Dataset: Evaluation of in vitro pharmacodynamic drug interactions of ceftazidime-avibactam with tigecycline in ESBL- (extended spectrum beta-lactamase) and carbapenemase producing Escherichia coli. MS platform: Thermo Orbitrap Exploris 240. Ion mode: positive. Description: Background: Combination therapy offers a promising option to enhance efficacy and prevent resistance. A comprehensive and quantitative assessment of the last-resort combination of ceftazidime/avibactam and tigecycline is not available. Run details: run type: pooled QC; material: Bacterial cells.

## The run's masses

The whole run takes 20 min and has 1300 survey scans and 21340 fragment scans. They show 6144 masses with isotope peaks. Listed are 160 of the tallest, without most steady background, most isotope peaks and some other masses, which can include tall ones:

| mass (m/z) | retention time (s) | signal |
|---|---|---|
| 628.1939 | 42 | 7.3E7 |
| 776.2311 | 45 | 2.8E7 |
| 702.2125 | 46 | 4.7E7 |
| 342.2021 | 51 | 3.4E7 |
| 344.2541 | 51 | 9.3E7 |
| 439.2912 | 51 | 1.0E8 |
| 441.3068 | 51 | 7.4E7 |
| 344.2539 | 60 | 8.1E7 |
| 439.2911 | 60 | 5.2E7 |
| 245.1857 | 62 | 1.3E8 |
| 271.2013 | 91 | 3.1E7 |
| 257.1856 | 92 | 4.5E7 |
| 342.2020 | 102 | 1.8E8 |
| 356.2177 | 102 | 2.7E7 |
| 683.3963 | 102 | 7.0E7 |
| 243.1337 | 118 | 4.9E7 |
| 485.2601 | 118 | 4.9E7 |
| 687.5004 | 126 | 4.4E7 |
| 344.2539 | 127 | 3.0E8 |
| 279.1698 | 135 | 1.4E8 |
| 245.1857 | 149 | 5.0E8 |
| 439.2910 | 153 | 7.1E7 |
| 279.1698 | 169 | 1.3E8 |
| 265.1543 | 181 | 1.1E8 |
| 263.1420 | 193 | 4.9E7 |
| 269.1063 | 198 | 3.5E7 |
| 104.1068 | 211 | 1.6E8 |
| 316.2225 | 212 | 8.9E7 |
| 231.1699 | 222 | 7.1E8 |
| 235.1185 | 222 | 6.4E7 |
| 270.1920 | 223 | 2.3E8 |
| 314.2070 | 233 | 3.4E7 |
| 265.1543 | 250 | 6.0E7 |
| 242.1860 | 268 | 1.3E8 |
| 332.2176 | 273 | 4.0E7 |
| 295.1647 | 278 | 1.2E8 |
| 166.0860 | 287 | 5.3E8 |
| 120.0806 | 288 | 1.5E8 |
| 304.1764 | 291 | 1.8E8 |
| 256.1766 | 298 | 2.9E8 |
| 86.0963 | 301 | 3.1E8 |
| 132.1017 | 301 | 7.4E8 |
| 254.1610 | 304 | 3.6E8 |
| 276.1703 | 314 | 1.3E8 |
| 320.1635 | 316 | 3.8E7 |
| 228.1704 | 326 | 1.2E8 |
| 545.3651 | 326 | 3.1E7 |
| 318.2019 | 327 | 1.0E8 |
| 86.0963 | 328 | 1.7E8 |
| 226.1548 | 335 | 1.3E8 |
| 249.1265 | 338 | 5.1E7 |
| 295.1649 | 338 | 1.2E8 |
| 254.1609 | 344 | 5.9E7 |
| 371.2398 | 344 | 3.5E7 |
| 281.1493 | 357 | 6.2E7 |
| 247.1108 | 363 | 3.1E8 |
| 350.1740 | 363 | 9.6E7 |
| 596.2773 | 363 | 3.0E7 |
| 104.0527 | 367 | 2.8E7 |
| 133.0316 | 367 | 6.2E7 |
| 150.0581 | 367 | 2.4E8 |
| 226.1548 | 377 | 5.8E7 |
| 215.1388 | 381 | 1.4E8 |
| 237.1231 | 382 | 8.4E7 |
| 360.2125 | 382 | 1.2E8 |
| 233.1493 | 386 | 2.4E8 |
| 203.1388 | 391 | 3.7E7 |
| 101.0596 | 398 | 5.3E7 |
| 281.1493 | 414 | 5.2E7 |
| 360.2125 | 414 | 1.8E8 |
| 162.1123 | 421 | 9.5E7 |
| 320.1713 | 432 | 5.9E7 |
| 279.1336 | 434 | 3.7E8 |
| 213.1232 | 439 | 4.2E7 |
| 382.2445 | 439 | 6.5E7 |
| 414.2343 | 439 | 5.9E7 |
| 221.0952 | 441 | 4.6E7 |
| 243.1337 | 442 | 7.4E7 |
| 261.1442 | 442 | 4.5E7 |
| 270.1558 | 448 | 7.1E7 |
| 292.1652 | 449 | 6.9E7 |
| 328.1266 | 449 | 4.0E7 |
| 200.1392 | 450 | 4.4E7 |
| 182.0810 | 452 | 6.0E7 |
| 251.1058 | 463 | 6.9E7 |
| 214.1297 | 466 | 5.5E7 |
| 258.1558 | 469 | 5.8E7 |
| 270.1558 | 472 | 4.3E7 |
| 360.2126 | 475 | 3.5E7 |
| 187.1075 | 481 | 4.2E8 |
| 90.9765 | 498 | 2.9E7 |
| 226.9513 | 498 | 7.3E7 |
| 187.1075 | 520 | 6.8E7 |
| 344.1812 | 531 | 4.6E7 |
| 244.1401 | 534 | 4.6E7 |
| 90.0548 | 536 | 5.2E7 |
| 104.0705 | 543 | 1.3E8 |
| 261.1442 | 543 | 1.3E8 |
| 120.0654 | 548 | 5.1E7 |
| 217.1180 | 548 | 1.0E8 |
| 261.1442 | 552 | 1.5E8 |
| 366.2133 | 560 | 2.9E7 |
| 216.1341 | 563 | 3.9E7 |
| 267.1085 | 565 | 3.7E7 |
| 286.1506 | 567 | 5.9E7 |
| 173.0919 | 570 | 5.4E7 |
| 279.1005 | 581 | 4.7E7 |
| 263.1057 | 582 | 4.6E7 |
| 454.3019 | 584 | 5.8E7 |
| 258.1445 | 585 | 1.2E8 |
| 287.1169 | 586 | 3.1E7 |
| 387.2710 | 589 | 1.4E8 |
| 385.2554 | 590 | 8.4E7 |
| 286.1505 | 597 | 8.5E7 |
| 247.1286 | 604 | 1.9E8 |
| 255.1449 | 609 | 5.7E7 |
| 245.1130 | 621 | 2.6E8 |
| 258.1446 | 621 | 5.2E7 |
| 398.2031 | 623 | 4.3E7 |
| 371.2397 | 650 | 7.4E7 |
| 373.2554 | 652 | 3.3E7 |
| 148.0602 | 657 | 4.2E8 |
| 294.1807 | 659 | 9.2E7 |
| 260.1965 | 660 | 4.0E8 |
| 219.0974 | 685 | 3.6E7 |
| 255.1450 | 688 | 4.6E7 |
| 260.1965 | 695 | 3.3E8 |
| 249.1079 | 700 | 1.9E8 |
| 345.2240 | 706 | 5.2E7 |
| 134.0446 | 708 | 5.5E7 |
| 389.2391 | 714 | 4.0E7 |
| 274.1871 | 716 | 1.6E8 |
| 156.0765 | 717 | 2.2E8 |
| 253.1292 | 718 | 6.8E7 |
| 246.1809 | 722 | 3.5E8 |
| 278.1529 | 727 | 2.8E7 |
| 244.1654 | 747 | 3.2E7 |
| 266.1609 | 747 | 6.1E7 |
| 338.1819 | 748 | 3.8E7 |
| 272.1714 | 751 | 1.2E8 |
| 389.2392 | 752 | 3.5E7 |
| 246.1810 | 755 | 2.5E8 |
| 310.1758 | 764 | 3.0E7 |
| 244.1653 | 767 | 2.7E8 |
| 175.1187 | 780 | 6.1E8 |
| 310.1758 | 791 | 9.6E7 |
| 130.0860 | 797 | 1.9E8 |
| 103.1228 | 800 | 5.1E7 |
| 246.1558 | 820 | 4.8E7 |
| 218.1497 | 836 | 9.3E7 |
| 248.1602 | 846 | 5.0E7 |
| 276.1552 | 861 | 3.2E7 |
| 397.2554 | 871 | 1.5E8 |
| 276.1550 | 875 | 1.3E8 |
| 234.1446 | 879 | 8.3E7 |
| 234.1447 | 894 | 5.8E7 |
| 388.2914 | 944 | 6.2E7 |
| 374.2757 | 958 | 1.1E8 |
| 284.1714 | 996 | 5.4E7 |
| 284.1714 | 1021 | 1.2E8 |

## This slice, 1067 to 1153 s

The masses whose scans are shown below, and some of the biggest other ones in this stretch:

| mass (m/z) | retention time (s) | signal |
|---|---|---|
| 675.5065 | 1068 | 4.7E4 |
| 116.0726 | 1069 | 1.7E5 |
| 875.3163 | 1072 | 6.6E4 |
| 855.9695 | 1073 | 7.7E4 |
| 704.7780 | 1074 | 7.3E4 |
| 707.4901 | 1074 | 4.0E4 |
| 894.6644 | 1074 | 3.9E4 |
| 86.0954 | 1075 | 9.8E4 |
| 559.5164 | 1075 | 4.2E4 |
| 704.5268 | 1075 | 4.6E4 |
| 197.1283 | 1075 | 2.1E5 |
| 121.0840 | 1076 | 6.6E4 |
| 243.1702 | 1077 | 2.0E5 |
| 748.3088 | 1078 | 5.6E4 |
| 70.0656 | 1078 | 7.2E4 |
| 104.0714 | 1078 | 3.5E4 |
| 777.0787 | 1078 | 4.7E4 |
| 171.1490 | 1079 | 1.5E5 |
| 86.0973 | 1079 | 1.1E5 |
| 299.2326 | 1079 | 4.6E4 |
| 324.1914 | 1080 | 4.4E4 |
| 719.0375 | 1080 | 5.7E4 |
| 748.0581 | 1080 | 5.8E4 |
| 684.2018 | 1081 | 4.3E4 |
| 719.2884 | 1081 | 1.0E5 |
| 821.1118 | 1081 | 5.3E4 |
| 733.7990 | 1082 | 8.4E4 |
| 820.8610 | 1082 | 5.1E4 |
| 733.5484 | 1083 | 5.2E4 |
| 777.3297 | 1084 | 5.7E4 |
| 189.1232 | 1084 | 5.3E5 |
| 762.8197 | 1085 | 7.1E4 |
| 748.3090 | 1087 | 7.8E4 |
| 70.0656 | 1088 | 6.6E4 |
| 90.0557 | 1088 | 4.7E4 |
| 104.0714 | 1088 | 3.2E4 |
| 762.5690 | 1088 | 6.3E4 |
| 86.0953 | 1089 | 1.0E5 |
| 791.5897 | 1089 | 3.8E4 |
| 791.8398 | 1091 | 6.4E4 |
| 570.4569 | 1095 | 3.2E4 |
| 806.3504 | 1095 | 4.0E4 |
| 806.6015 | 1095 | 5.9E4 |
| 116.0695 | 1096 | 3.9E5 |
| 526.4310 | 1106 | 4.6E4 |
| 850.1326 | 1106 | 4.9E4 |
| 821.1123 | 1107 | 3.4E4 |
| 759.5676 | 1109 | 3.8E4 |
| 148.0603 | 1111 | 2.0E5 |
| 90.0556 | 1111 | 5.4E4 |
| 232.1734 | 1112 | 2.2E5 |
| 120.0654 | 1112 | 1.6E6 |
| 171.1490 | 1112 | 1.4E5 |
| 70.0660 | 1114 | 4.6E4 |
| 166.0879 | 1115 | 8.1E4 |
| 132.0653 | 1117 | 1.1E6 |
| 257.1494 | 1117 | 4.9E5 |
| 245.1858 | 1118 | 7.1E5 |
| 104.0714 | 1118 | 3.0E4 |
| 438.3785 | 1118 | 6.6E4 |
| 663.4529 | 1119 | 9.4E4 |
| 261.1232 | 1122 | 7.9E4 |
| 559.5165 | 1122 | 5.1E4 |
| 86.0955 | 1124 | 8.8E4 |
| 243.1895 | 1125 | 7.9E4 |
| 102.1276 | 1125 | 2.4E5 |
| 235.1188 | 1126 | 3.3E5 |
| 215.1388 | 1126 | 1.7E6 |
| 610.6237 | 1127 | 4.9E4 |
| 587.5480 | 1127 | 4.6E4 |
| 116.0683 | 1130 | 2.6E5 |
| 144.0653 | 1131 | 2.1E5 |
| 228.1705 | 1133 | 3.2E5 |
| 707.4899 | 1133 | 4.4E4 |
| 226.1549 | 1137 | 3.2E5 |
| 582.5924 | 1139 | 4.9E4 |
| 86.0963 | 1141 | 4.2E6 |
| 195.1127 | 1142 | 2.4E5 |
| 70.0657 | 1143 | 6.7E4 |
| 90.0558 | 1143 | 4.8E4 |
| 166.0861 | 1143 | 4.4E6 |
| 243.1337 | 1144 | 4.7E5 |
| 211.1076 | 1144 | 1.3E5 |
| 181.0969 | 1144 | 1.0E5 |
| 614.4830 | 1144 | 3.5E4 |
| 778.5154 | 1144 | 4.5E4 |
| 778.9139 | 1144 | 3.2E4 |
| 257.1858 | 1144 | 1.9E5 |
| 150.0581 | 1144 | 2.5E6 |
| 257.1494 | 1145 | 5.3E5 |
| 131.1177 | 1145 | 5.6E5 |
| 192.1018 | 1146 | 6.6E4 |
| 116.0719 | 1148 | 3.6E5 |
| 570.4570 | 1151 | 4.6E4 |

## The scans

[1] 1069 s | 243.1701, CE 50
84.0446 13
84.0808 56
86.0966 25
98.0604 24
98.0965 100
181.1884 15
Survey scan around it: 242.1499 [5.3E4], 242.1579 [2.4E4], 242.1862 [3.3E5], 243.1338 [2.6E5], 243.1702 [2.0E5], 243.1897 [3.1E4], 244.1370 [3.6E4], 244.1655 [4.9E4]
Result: The ion is C12H23N2O3+.
Assigned peaks: 84.0446 = C4H6NO+ loss of C8H17NO2; 84.0808 = C5H10N+ loss of C7H13NO3; 86.0966 = C5H12N+ loss of C7H11NO3; 98.0604 = C5H8NO+ loss of C7H15NO2; 98.0965 = C6H12N+ loss of C6H11NO3

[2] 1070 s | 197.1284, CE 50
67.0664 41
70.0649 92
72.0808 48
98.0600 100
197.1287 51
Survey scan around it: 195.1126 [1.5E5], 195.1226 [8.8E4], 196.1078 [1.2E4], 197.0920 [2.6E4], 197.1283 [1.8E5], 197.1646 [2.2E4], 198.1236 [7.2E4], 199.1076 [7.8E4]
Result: Likely formula C10H16N2O2 ([M+H]+, ion C10H17N2O2+).
Chance of each structure: Valylproline, CC(C)C(N)C(=O)N1CCCC1C(=O)O as [M+H-H2O]+ (0.15); Akodionine, CC(C)C1NC(=O)N2C(=O)CCCC12 as [M+H]+ (0.03); none of these (0.82)
Assigned peaks: 70.0649 = C4H8N+ loss of C6H9NO2; 72.0808 = C4H10N+ loss of C6H7NO2; 98.0600 = C5H8NO+ loss of C5H9NO; 197.1287 = precursor

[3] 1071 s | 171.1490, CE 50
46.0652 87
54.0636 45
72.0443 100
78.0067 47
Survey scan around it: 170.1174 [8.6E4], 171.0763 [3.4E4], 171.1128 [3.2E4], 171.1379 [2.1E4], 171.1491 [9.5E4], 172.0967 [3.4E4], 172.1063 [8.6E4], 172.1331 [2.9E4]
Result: Likely formula C9H18N2O ([M+H]+, ion C9H19N2O+).
Assigned peaks: 46.0652 = C2H8N+ loss of C7H11NO; 72.0443 = C3H6NO+ loss of C6H13N

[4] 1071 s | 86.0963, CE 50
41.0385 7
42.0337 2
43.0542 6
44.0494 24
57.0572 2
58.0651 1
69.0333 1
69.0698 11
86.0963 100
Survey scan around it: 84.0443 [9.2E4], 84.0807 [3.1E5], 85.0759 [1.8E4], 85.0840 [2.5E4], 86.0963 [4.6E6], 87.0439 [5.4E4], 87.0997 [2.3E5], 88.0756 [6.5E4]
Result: The ion is C5H12N+. May be an in-source fragment.
Assigned peaks: 41.0385 = C3H5+ loss of C2H7N; 42.0337 = C2H4N+ loss of C3H8; 43.0542 = C3H7+ loss of C2H5N; 44.0494 = C2H6N+ loss of C3H6; 69.0698 = C5H9+ loss of NH3; 86.0963 = precursor

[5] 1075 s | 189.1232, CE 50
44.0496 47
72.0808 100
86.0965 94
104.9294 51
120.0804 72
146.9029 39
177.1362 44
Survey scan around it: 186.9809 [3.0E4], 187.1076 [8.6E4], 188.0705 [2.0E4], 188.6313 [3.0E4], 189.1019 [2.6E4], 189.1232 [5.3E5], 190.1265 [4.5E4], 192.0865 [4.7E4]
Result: Likely formula C8H16N2O3 ([M+H]+, ion C8H17N2O3+). Class: Carboxylic acids and derivatives.
Assigned peaks: 44.0496 = C2H6N+ loss of C6H11NO3; 72.0808 = C4H10N+ loss of C4H7NO3; 86.0965 = C5H12N+ loss of C3H5NO3

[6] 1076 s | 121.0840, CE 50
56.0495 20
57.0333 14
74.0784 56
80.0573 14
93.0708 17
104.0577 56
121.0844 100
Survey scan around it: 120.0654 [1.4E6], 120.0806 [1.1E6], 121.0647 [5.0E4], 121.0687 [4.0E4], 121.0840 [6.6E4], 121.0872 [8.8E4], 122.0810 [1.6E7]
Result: The ion is C8H10N+. The selected precursor is its M+1 isotope peak. The spectrum may be mixed.

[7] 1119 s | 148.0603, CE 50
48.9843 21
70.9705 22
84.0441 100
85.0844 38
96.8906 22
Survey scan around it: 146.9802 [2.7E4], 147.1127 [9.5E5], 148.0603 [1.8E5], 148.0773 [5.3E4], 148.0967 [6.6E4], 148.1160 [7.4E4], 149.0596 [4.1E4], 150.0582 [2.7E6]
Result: Likely formula C5H9NO4 ([M+H]+, ion C5H10NO4+). Some main peaks are unassigned, so the spectrum may be mixed. The spectrum may be mixed.

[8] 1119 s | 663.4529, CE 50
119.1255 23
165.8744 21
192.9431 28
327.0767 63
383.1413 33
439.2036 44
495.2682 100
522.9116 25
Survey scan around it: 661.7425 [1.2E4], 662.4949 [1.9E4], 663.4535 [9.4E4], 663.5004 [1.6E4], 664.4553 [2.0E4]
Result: The ion is C42H64O4P+. A better scan would help confirm this.

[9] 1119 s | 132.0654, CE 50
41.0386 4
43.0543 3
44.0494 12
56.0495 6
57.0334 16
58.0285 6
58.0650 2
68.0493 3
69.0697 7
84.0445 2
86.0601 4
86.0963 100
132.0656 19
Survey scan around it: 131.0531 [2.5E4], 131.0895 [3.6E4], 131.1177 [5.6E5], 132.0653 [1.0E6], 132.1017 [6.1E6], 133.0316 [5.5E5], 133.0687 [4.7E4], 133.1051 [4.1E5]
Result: The ion is C5H10NO3+. Some main peaks are unassigned, so the spectrum may be mixed. The spectrum may be mixed.

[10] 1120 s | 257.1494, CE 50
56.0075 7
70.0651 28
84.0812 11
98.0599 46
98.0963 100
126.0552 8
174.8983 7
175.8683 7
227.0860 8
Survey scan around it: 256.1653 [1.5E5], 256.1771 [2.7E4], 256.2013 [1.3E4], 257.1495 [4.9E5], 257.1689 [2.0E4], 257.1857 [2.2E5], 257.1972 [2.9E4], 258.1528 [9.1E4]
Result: Likely formula C12H20N2O4 ([M+H]+, ion C12H21N2O4+).
Chance of each structure for C12H20N2O4 [M+H]+: CCC(C)C(NC(=O)CN1CCCC1=O)C(=O)O (0.10); CC(C)CC(NC(=O)C1CCCN1C=O)C(=O)O (in silico) (0.06); CCC(C)C(NC(=O)C1CCCN1C=O)C(=O)O (in silico) (0.05); CC(C)CC(NC(=O)CN1CCCC1=O)C(=O)O (0.03); none of these (0.76)
Assigned peaks: 70.0651 = C4H8N+ loss of C8H13NO4; 84.0812 = C5H10N+ loss of C7H11NO4; 98.0599 = C5H8NO+ loss of C7H13NO3; 98.0963 = C6H12N+ loss of C6H9NO4; 126.0552 = C6H8NO2+ loss of C6H13NO2

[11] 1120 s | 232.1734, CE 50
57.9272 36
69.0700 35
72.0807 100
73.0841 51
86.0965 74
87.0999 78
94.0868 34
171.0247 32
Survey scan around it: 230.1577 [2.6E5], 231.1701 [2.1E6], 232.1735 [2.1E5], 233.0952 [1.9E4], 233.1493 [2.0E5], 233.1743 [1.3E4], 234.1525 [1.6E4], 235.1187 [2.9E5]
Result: The ion is C11H23N2O3+. The selected precursor is its M+1 isotope peak.

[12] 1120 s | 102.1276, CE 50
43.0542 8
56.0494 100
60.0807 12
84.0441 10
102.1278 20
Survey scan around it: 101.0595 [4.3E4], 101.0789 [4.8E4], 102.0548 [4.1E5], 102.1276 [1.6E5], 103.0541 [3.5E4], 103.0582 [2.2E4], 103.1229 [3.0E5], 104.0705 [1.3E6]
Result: Likely formula C6H15N ([M+H]+, ion C6H16N+). The spectrum may be mixed.

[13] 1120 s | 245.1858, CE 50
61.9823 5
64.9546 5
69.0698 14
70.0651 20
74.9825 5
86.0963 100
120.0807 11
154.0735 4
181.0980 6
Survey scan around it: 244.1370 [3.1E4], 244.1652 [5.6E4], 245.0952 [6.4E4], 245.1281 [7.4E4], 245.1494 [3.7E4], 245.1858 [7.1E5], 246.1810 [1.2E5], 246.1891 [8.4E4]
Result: [M+H]+ of C12H24N2O3; a weak lead is H-Leu-Ile-OH, CCC(C)C(NC(=O)C(N)CC(C)C)C(=O)O or something close to it.
Assigned peaks: 69.0698 = C5H9+ loss of C7H16N2O3; 70.0651 = C4H8N+ loss of C8H17NO3; 86.0963 = C5H12N+ loss of C7H13NO3; 120.0807 = C8H10N+

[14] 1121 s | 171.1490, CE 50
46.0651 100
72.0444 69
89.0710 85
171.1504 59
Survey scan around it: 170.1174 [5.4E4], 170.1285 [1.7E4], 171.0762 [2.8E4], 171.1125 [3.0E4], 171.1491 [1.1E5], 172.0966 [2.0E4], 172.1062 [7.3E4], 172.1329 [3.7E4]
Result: Tentatively 3-Cyclohexyl-1,1-dimethylurea, CN(C)C(=O)NC1CCCCC1 (C9H18N2O, [M+H]+).
Chance of each structure for C9H18N2O [M+H]+: 3-Cyclohexyl-1,1-dimethylurea, CN(C)C(=O)NC1CCCCC1 (0.65); none of these (0.35)
Assigned peaks: 46.0651 = C2H8N+ loss of C7H11NO; 72.0444 = C3H6NO+ loss of C6H13N; 89.0710 = C3H9N2O+ loss of C6H10; 171.1504 = precursor

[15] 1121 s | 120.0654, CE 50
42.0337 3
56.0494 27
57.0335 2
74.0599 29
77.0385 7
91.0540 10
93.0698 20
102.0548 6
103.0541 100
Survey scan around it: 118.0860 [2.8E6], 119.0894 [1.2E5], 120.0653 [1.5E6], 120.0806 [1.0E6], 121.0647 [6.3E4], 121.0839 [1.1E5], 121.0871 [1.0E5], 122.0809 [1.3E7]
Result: The ion is C4H10NO3+.

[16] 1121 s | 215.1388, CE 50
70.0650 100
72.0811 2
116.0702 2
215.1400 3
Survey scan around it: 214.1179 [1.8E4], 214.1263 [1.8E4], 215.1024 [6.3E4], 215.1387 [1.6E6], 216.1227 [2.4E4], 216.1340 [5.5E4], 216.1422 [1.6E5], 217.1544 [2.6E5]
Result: [M+H]+ of C10H18N2O3; probably H-Pro-Val-OH, CC(C)C(NC(=O)C1CCCN1)C(=O)O or a near isomer. Class: Carboxylic acids and derivatives.
Assigned peaks: 70.0650 = C4H8N+ loss of C6H11NO3; 215.1400 = precursor

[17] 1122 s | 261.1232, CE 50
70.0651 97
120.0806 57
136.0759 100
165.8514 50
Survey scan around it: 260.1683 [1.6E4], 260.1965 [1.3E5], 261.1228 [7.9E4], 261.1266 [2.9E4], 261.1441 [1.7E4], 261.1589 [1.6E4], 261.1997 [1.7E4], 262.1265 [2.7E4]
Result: [M+H]+ of C14H16N2O3; a weak lead is cyclo(tyrosyl-prolyl), O=C1NC(Cc2ccc(O)cc2)C(=O)N2CCCC12 or something close to it. Class: Carboxylic acids and derivatives. The spectrum may be mixed.
Chance of each structure for C14H16N2O3 [M+H]+: cyclo(tyrosyl-prolyl), O=C1NC(Cc2ccc(O)cc2)C(=O)N2CCCC12 (0.35); none of these (0.65)
Assigned peaks: 70.0651 = C4H8N+ loss of C10H9NO3; 120.0806 = C8H10N+ loss of C6H7NO3; 136.0759 = C8H10NO+ loss of C6H7NO2

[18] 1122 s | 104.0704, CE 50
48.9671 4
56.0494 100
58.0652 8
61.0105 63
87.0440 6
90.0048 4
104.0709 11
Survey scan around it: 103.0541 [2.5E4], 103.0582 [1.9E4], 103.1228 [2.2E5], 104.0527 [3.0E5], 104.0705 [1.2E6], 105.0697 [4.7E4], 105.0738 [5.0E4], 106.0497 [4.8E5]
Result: Likely formula C4H9NO2 ([M+H]+, ion C4H10NO2+).
Chance of each structure for C4H9NO2 [M+H]+: (3-aminooxetan-3-yl)methanol, NC1(CO)COC1 (0.11); none of these (0.89)
Assigned peaks: 56.0494 = C3H6N+ loss of CH4O2; 58.0652 = C3H8N+ loss of CH2O2; 87.0440 = C4H7O2+ loss of NH3; 104.0709 = precursor

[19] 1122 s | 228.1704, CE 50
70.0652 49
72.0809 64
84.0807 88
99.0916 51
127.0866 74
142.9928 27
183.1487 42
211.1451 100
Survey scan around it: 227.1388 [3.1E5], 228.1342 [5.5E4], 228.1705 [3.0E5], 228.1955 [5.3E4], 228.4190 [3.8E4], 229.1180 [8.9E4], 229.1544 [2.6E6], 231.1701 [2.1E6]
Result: The ion is C11H22N3O2+.
Assigned peaks: 70.0652 = C4H8N+ loss of C7H14N2O2; 72.0809 = C4H10N+ loss of C7H12N2O2; 84.0807 = C5H10N+ loss of C6H12N2O2; 99.0916 = C5H11N2+ loss of C6H11NO2; 127.0866 = C6H11N2O+ loss of C5H11NO; 183.1487 = C10H19N2O+ loss of CH3NO

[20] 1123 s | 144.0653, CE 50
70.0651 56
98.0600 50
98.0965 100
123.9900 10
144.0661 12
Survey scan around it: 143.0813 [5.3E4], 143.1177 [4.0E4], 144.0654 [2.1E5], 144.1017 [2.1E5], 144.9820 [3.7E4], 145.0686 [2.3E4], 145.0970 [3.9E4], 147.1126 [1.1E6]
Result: The ion is C6H10NO3+.

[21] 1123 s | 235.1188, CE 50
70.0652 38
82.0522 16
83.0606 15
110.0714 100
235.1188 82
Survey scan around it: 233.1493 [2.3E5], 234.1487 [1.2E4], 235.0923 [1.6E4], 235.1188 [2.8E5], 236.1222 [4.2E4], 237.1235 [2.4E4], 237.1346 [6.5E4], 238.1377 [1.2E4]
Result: Likely Cyclo(his-pro), O=C1C(Cc2cnc[nH]2)N=C(O)C2CCCN12 (C11H14N4O2, [M+H]+).
Chance of each structure for C11H14N4O2 [M+H]+: Cyclo(his-pro), O=C1C(Cc2cnc[nH]2)N=C(O)C2CCCN12 (0.85); none of these (0.15)
Assigned peaks: 70.0652 = C4H8N+ pyrrolinium (proline/pyrrolidine immonium); 83.0606 = C4H7N2+ from *Cc1cnc[nH]1; 110.0714 = C5H8N3+ histidine immonium; 235.1188 = precursor

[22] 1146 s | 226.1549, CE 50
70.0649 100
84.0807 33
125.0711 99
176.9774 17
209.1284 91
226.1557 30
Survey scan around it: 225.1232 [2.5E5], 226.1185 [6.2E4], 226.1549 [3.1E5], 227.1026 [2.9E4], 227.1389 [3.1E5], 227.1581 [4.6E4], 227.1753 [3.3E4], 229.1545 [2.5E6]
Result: Likely formula C11H19N3O2 ([M+H]+, ion C11H20N3O2+).
Assigned peaks: 70.0649 = C4H8N+ loss of C7H12N2O2; 84.0807 = C5H10N+ loss of C6H10N2O2; 125.0711 = C6H9N2O+ loss of C5H11NO; 209.1284 = C11H17N2O2+ loss of NH3; 226.1557 = precursor

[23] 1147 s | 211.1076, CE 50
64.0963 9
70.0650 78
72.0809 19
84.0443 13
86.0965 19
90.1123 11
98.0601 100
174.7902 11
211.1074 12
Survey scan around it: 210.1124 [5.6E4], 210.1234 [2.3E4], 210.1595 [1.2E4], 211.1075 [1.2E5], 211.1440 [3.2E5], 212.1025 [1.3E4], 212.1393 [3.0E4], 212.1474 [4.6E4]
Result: The ion is C10H15N2O3+.
Assigned peaks: 70.0650 = C4H8N+ loss of C6H7NO3; 72.0809 = C4H10N+ loss of C6H5NO3; 84.0443 = C4H6NO+ loss of C6H9NO2; 86.0965 = C5H12N+ loss of C5H3NO3; 98.0601 = C5H8NO+ loss of C5H7NO2; 211.1074 = precursor

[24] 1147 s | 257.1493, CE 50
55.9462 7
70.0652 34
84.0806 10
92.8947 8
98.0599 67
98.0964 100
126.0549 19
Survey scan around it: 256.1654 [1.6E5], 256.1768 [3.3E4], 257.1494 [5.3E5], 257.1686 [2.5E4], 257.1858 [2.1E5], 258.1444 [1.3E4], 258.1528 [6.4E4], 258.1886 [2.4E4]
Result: Likely formula C12H20N2O4 ([M+H]+, ion C12H21N2O4+). Class: Carboxylic acids and derivatives.
Chance of each structure for C12H20N2O4 [M+H]+: CCC(C)C(NC(=O)CN1CCCC1=O)C(=O)O (0.10); CC(C)CC(NC(=O)C1CCCN1C=O)C(=O)O (in silico) (0.06); CCC(C)C(NC(=O)C1CCCN1C=O)C(=O)O (in silico) (0.05); CC(C)CC(NC(=O)CN1CCCC1=O)C(=O)O (0.03); none of these (0.76)
Assigned peaks: 70.0652 = C4H8N+ loss of C8H13NO4; 84.0806 = C5H10N+ loss of C7H11NO4; 98.0599 = C5H8NO+ loss of C7H13NO3; 98.0964 = C6H12N+ loss of C6H9NO4; 126.0549 = C6H8NO2+ loss of C6H13NO2

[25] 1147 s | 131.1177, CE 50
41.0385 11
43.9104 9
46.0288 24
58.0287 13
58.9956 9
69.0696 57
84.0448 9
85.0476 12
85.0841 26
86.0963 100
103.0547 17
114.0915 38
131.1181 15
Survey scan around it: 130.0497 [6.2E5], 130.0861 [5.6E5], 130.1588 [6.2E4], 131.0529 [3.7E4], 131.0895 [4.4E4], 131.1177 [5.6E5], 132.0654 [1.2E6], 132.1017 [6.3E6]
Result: Likely formula C6H14N2O ([M+H]+, ion C6H15N2O+). Class: Carboxylic acids and derivatives.
Chance of each structure for C6H14N2O [M+H]+: N-(5-aminopentyl)formamide, NCCCCCNC=O (0.45); none of these (0.55)
Assigned peaks: 41.0385 = C3H5+ loss of C3H10N2O; 46.0288 = CH4NO+ loss of C5H11N; 58.0287 = C2H4NO+ loss of C4H11N; 69.0696 = C5H9+ loss of CH6N2O; 86.0963 = C5H12N+ loss of CH3NO; 114.0915 = C6H12NO+ loss of NH3; 131.1181 = precursor

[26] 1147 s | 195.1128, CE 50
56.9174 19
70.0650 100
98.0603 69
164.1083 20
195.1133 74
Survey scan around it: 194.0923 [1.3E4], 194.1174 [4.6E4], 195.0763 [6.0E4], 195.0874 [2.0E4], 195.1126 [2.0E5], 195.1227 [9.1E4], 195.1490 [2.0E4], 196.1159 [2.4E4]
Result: The ion is C10H15N2O2+.
Assigned peaks: 70.0650 = C4H8N+ loss of C6H7NO2; 98.0603 = C5H8NO+ loss of C5H7NO; 195.1133 = precursor

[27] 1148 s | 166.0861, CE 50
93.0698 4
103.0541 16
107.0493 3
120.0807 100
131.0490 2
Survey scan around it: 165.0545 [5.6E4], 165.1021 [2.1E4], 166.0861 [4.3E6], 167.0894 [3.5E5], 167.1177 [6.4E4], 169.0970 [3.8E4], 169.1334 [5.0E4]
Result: Putatively Phenylalanine (C9H11NO2, [M+H]+): NC(Cc1ccccc1)C(=O)O.
Assigned peaks: 93.0698 = C7H9+ loss of C2H3NO2; 103.0541 = C8H7+ loss of CH5NO2; 107.0493 = C7H7O+ loss of C2H5NO; 120.0807 = C8H10N+ loss of CH2O2; 131.0490 = C9H7O+ loss of H2O + NH3

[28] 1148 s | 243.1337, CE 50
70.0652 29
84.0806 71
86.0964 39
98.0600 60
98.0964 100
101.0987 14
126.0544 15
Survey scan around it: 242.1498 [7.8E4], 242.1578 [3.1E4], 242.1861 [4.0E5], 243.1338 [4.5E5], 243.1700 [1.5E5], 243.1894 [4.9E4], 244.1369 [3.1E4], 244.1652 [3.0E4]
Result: The ion is C11H19N2O4+.
Assigned peaks: 70.0652 = C4H8N+ loss of C7H11NO4; 84.0806 = C5H10N+ loss of C6H9NO4; 86.0964 = C5H12N+ loss of C6H7NO4; 98.0600 = C5H8NO+ loss of C6H11NO3; 98.0964 = C6H12N+ loss of C5H7NO4; 126.0544 = C6H8NO2+ loss of C5H11NO2

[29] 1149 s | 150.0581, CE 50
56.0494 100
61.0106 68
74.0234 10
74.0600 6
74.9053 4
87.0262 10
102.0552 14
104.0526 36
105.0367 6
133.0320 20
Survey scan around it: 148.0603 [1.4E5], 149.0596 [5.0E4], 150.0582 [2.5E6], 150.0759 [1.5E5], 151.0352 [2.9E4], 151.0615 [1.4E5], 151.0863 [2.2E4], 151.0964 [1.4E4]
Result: C5H11NO2S, seen as [M+H]+. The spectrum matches Methionine, CSCCC(N)C(=O)O (MSI level 2). No standard was run, so an isomer is possible.
Assigned peaks: 56.0494 = C3H6N+ loss of C2H6O2S; 61.0106 = C2H5S+ loss of C3H7NO2; 74.0234 = C2H4NO2+ loss of C3H8S; 74.0600 = C3H8NO+ loss of C2H4OS; 87.0262 = C4H7S+ loss of CH5NO2; 102.0552 = C4H8NO2+ loss of CH4S; 104.0526 = C4H10NS+ loss of CH2O2; 105.0367 = C4H9OS+ loss of CH3NO; 133.0320 = C5H9O2S+ loss of NH3

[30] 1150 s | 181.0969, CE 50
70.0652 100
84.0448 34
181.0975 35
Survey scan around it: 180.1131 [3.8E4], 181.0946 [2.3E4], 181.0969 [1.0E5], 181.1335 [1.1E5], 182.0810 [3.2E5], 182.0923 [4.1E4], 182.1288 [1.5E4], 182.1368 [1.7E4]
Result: The ion is C9H13N2O2+.
Assigned peaks: 70.0652 = C4H8N+ loss of C5H5NO2; 84.0448 = C4H6NO+ loss of C5H7NO; 181.0975 = precursor

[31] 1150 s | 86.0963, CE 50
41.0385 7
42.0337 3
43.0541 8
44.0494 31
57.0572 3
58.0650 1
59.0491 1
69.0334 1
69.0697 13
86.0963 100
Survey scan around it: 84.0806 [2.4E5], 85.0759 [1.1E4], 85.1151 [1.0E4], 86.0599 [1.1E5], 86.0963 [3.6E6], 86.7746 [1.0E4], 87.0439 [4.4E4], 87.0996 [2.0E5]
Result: The ion is C5H12N+. May be an in-source fragment.
Assigned peaks: 41.0385 = C3H5+ loss of C2H7N; 42.0337 = C2H4N+ loss of C3H8; 43.0541 = C3H7+ loss of C2H5N; 44.0494 = C2H6N+ loss of C3H6; 58.0650 = C3H8N+ loss of C2H4; 69.0697 = C5H9+ loss of NH3; 86.0963 = precursor

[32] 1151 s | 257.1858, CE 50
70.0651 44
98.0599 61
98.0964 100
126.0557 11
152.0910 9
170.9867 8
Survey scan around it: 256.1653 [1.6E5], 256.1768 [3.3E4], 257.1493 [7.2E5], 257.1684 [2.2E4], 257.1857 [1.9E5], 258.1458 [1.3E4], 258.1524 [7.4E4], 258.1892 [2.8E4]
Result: Ion formula probably C13H25N2O3+. The spectrum may be mixed.
Assigned peaks: 70.0651 = C4H8N+ loss of C9H17NO3; 98.0599 = C5H8NO+ loss of C8H17NO2; 98.0964 = C6H12N+ loss of C7H13NO3; 126.0557 = C6H8NO2+ loss of C7H17NO

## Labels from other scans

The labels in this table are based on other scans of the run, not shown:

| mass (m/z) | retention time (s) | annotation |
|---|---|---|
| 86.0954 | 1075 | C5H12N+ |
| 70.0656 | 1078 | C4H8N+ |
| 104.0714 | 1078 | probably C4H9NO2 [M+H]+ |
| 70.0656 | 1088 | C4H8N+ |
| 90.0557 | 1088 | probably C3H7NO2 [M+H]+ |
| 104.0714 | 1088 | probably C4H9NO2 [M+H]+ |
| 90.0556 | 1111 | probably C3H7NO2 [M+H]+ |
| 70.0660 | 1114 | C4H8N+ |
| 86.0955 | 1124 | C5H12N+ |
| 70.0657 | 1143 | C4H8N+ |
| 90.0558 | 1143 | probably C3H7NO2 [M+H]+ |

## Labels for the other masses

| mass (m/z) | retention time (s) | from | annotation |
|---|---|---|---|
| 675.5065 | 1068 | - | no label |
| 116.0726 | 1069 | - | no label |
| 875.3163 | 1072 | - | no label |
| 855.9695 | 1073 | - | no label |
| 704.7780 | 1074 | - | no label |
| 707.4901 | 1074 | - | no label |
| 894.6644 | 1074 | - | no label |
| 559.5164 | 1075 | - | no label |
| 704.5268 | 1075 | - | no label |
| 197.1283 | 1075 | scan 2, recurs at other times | probably C10H16N2O2 [M+H]+ (perhaps background, or a peak's tail) |
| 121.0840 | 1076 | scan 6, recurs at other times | perhaps an isotope peak of C8H10N+ (perhaps background, or a peak's tail) |
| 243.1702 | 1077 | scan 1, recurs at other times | C12H23N2O3+ (perhaps background, or a peak's tail) |
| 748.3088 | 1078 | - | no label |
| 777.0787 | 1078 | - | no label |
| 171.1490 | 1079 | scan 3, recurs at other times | probably C9H18N2O [M+H]+ (perhaps background, or a peak's tail) |
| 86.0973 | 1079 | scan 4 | C5H12N+ |
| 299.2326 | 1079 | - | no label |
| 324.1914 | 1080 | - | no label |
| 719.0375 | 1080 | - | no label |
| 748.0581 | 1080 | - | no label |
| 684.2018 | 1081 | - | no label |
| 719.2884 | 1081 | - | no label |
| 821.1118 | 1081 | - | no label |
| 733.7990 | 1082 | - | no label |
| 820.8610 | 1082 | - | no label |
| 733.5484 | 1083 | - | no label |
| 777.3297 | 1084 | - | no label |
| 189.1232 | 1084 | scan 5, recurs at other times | probably C8H16N2O3 [M+H]+ (perhaps background, or a peak's tail) |
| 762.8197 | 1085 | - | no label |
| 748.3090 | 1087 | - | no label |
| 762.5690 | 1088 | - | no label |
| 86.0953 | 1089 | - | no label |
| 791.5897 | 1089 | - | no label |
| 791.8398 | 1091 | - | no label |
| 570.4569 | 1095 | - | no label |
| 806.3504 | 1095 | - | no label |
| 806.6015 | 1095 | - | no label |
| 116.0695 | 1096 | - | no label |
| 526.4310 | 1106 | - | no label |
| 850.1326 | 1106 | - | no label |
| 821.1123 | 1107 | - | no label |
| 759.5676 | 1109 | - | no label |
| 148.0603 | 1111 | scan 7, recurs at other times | probably C5H9NO4 [M+H]+ (the spectrum may be mixed) (perhaps background, or a peak's tail) |
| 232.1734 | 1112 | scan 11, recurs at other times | perhaps an isotope peak of C11H23N2O3+ (perhaps background, or a peak's tail) |
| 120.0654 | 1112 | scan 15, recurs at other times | probably C4H10NO3+ (perhaps background, or a peak's tail) |
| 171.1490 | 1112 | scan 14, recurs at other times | tentatively 3-Cyclohexyl-1,1-dimethylurea, C9H18N2O [M+H]+ (perhaps background, or a peak's tail) |
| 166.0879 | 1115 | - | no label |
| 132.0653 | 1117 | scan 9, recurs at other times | probably C5H10NO3+ (the spectrum may be mixed) (perhaps background, or a peak's tail) |
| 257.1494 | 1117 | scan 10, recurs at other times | probably C12H20N2O4 [M+H]+ (perhaps background, or a peak's tail) |
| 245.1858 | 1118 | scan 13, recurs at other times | tentatively H-Leu-Ile-OH or an isomer, C12H24N2O3 [M+H]+ (perhaps background, or a peak's tail) |
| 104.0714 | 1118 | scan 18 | probably C4H9NO2 [M+H]+ |
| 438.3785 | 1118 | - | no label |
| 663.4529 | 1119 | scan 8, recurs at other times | probably C42H64O4P+ (perhaps background, or a peak's tail) |
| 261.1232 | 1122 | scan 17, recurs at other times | tentatively cyclo(tyrosyl-prolyl) or an isomer, C14H16N2O3 [M+H]+ (the spectrum may be mixed) (perhaps background, or a peak's tail) |
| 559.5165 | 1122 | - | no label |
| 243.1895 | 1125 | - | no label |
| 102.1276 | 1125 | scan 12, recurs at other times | probably C6H15N [M+H]+ (the spectrum may be mixed) (perhaps background, or a peak's tail) |
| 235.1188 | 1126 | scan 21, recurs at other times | likely Cyclo(his-pro), C11H14N4O2 [M+H]+ (perhaps background, or a peak's tail) |
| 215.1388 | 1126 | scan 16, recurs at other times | likely H-Pro-Val-OH or an isomer, C10H18N2O3 [M+H]+ (perhaps background, or a peak's tail) |
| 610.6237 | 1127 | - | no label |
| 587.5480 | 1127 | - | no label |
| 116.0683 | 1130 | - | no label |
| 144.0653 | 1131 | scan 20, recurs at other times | probably C6H10NO3+ (perhaps background, or a peak's tail) |
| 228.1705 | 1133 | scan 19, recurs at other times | C11H22N3O2+ (perhaps background, or a peak's tail) |
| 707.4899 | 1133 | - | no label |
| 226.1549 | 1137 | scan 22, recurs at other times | probably C11H19N3O2 [M+H]+ (perhaps background, or a peak's tail) |
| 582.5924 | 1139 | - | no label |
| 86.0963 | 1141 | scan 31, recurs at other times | C5H12N+ (perhaps background, or a peak's tail) |
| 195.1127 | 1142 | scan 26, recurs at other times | C10H15N2O2+ (perhaps background, or a peak's tail) |
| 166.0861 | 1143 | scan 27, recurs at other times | putatively Phenylalanine, C9H11NO2 [M+H]+ (perhaps background, or a peak's tail) |
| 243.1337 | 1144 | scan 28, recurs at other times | C11H19N2O4+ (perhaps background, or a peak's tail) |
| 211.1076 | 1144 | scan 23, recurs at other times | C10H15N2O3+ (perhaps background, or a peak's tail) |
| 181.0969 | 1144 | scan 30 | C9H13N2O2+ |
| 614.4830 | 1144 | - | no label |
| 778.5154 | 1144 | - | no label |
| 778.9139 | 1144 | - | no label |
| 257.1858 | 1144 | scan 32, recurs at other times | tentatively C13H25N2O3+ (the spectrum may be mixed) (perhaps background, or a peak's tail) |
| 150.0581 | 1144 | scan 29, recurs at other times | putatively Methionine, C5H11NO2S [M+H]+ (perhaps background, or a peak's tail) |
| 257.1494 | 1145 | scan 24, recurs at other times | probably C12H20N2O4 [M+H]+ (perhaps background, or a peak's tail) |
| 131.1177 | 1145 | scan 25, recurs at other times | probably C6H14N2O [M+H]+ (perhaps background, or a peak's tail) |
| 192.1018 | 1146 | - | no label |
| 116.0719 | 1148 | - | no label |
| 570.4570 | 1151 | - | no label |